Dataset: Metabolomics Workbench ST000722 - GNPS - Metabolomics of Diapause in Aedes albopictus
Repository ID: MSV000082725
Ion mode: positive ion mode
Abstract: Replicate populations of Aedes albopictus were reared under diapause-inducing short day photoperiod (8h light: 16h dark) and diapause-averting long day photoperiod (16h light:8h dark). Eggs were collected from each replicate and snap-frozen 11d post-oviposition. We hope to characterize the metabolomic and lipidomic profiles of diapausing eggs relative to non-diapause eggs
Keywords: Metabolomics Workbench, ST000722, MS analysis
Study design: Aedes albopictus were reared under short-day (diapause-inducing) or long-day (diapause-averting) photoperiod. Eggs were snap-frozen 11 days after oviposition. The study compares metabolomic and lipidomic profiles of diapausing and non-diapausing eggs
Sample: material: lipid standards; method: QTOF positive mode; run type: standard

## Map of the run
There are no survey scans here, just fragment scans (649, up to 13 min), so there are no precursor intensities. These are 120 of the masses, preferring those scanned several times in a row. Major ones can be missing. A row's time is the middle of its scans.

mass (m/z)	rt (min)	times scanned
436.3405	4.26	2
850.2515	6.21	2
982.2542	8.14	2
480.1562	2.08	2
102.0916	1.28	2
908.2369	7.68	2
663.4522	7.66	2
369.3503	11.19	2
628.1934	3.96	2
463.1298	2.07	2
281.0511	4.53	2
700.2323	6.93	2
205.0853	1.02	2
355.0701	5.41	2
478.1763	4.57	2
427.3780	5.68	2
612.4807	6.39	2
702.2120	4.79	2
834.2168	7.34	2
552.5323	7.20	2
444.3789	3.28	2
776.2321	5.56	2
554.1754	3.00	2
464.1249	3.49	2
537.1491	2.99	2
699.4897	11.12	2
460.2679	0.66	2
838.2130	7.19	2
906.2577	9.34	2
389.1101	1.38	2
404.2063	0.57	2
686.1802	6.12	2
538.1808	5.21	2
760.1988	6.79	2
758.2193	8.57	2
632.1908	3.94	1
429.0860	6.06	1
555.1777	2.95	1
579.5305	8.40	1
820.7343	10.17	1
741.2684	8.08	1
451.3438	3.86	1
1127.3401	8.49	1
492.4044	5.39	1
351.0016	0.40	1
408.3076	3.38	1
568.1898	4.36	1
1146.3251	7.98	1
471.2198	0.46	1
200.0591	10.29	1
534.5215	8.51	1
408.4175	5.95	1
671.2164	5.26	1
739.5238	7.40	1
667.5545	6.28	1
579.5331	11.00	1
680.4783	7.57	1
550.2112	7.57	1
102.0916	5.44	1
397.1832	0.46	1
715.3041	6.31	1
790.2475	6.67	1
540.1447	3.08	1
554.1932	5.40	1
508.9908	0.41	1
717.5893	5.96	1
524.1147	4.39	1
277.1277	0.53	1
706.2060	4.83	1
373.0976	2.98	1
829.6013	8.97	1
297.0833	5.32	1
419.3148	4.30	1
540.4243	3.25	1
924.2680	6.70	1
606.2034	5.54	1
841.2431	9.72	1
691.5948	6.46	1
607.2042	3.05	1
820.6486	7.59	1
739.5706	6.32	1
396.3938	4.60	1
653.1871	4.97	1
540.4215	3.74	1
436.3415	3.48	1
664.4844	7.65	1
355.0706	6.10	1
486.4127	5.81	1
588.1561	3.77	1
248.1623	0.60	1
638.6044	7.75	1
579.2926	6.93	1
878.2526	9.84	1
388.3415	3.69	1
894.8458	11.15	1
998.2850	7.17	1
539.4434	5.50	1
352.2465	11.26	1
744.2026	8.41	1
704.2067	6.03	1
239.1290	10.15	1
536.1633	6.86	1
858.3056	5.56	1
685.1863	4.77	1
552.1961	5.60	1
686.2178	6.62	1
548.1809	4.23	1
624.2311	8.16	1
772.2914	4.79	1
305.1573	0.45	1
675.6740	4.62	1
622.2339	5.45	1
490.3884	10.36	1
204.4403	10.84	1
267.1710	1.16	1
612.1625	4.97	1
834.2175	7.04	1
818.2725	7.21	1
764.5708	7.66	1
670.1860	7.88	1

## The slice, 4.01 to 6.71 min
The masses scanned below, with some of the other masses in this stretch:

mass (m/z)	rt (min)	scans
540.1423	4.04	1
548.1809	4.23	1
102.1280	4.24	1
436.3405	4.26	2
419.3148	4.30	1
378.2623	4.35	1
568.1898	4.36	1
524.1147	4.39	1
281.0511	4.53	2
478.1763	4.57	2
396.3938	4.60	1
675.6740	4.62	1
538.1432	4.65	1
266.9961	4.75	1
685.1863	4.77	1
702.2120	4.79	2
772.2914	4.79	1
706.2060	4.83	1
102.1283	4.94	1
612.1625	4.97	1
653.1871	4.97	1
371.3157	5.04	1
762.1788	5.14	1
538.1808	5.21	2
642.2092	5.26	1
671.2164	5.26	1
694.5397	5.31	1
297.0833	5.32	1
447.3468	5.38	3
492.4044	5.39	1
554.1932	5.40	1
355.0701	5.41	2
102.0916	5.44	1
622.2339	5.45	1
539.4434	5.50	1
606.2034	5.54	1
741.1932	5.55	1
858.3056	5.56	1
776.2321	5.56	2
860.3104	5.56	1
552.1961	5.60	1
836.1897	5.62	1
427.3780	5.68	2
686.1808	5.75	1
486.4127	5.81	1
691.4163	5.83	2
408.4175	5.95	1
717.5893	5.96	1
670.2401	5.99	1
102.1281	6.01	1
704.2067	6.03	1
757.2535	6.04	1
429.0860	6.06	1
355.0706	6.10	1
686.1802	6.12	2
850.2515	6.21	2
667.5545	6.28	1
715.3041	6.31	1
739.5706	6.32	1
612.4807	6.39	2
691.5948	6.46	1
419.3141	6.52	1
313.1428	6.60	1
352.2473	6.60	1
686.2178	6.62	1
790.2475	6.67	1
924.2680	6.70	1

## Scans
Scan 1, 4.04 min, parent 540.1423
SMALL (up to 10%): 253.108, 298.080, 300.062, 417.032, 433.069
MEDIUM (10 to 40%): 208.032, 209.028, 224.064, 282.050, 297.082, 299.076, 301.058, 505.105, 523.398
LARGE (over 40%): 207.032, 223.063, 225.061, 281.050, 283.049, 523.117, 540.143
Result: Precursor loses NH3 to 523.117, H2O + NH3 to 505.105.

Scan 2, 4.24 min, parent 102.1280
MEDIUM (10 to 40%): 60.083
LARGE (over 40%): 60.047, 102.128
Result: Best ion formula, uncertain: C6H16N+.

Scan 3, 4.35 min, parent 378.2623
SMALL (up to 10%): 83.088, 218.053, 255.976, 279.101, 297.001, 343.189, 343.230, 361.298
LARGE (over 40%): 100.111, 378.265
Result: Best ion formula, uncertain: C22H36NO4+. The call may need more than this one scan.
Possible structures for C22H35NO4 [M+H]+ (probability): CCCCCCCCOC(=O)c1ccccc1C(=O)OCCN(CC)CC (0.10); something else (0.90)

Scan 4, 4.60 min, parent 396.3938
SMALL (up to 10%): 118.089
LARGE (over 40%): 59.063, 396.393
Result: Best ion formula, uncertain: C24H50N3O+. Another ion of the same compound would help confirm this. Much of the strong signal is not assigned to this ion.

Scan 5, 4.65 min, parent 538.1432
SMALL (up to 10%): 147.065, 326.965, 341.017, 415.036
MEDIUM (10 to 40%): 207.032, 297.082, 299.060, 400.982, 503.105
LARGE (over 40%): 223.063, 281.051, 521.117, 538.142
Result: Precursor loses NH3 to 521.117, H2O + NH3 to 503.105.

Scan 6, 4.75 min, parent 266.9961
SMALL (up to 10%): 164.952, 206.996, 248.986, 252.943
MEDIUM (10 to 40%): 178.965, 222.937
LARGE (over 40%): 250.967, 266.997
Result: Reads as inorganic or metal-containing ion.

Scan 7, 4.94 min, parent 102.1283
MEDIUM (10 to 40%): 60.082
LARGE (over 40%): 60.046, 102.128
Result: Precursor loses C3H6 to 60.082. Best ion formula, uncertain: C6H16N+.

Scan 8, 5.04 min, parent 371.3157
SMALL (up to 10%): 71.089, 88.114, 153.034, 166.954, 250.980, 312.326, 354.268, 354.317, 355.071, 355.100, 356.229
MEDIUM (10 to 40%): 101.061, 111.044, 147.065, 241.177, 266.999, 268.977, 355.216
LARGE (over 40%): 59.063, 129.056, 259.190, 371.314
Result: Composition C22H43O4+; not identified further. This scan alone may not settle the call.

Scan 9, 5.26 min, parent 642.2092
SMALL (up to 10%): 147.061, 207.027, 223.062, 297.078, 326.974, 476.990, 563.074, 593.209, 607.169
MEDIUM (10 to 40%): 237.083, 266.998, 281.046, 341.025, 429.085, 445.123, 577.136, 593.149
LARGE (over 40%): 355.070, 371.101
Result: Reads as siloxane background ion.

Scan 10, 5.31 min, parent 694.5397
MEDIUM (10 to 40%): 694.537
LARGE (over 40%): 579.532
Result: Composition C37H77NO8P+; not identified further.

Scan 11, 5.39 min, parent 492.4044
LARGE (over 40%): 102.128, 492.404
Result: Small ions: 102.128 C6H16N+. Tentative formulas, best first: C30H54NO4+ 0.55. Top candidate: [M+H]+ of C30H53NO4.

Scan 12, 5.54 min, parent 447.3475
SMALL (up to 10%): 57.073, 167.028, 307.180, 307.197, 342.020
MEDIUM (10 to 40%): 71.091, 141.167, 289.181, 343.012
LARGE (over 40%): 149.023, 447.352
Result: Tentative formulas, best first: C28H47O4+ 0.14.

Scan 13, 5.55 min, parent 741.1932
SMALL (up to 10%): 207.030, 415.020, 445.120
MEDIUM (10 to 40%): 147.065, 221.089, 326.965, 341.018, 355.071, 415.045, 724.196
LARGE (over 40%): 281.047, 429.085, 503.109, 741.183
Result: Reads as siloxane background ion.

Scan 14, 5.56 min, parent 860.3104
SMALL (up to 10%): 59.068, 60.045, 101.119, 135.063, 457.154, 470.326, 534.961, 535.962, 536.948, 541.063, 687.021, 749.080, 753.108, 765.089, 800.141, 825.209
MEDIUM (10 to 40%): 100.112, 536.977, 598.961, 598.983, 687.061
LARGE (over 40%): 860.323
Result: Small ions: 100.112 C6H14N+, 60.045 C2H6NO+.

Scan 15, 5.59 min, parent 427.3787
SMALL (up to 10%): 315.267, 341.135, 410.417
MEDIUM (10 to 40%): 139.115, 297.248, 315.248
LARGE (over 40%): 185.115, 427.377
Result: C26H51O4+; most likely C26H50O4 as [M+H]+. No structure assigned. Likely class: Fatty Acyls. This scan alone may not settle the call.

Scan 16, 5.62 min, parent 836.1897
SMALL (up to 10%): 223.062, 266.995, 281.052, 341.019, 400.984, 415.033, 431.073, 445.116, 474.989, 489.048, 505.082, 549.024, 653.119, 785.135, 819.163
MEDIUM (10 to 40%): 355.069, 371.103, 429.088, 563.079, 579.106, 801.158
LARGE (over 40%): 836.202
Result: Precursor loses NH3 to 819.163, H2O + NH3 to 801.158.

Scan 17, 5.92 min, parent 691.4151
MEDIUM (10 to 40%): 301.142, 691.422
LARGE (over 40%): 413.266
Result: Best ion formula, uncertain: C40H60NaO8+. This scan alone may not settle the call.

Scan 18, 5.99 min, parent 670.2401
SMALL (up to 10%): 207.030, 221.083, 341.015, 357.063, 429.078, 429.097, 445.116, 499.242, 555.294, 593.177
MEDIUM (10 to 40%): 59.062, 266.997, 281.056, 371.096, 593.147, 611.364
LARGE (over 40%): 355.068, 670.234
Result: Reads as siloxane background ion.

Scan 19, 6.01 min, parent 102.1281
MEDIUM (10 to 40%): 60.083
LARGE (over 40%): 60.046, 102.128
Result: Best ion formula, uncertain: C6H16N+.

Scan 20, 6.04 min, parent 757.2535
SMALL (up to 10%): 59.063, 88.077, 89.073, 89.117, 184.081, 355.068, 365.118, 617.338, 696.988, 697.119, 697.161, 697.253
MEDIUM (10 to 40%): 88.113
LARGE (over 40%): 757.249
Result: Small ions: 88.113 C5H14N+, 88.077 C4H10NO+.

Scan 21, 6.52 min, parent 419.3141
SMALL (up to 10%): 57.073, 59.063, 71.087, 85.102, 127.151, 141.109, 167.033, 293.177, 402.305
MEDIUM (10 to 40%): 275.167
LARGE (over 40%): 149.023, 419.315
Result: Best ion formula, uncertain: C26H43O4+. The call may need more than this one scan.

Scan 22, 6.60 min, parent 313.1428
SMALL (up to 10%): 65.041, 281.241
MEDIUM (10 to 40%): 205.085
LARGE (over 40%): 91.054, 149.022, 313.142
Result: Likely Benzyl butyl phthalate, CCCCOC(=O)c1ccccc1C(=O)OCc1ccccc1 or a close isomer (C19H20O4, [M+H]+). Likely class: Benzene and substituted derivatives.
Possible structures for C19H20O4 [M+H]+ (probability): Benzyl butyl phthalate, CCCCOC(=O)c1ccccc1C(=O)OCc1ccccc1 (0.45); something else (0.55)

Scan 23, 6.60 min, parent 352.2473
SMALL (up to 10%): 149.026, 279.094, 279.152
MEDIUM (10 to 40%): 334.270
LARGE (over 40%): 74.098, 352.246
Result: Small ions: 74.098 C4H12N+. Tentative formulas, best first: C20H34NO4+ 0.38.

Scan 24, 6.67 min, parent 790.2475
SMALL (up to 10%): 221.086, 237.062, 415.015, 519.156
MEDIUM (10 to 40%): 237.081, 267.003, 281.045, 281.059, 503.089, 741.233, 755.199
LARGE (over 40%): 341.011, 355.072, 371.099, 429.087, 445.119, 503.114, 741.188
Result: Reads as siloxane background ion.

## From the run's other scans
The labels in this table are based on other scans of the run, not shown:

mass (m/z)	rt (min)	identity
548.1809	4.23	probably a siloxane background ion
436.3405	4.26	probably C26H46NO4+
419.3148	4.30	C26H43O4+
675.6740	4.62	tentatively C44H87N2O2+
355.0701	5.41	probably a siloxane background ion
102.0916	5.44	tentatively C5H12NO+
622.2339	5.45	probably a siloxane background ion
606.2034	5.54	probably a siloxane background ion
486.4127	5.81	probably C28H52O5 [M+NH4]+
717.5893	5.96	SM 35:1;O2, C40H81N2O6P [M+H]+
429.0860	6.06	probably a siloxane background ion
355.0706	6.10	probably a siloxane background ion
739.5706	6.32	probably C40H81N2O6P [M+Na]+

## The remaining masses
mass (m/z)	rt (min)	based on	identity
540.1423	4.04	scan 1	not assigned
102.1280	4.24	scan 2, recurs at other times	tentatively C6H16N+ (perhaps background, or a peak's tail)
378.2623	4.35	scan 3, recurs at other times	tentatively C22H36NO4+ (perhaps background, or a peak's tail)
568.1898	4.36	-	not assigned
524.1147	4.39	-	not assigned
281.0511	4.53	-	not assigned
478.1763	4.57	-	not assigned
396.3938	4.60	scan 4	tentatively C24H50N3O+ (the spectrum may be mixed)
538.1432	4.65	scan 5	not assigned
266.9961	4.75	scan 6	probably an inorganic or metal-containing ion
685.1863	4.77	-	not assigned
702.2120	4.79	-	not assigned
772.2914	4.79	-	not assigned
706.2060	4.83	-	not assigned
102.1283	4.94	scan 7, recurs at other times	tentatively C6H16N+ (perhaps background, or a peak's tail)
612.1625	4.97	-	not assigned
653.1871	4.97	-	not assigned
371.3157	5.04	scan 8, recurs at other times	probably C22H43O4+ (perhaps background, or a peak's tail)
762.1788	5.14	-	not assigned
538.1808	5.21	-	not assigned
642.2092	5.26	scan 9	probably a siloxane background ion
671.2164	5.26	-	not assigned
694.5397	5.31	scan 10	probably C37H77NO8P+
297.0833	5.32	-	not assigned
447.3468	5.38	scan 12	not assigned
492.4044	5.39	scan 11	not assigned
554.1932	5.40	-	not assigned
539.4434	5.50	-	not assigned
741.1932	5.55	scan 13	probably a siloxane background ion
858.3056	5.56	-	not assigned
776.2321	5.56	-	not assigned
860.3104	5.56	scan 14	not assigned
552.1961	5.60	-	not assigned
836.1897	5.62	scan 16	not assigned
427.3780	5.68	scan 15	probably C26H50O4 [M+H]+
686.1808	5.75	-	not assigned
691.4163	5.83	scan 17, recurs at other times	tentatively C40H60NaO8+ (perhaps background, or a peak's tail)
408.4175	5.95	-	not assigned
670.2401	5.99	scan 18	probably a siloxane background ion
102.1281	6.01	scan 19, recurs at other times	tentatively C6H16N+ (perhaps background, or a peak's tail)
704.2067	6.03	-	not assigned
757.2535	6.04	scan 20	not assigned
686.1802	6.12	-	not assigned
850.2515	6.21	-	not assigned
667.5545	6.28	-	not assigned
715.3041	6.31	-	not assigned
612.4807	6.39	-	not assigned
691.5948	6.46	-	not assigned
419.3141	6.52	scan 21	tentatively C26H43O4+
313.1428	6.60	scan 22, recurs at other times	likely Benzyl butyl phthalate or an isomer, C19H20O4 [M+H]+, usually a lab contaminant (perhaps background, or a peak's tail)
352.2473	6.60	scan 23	not assigned
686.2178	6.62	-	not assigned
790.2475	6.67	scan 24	probably a siloxane background ion
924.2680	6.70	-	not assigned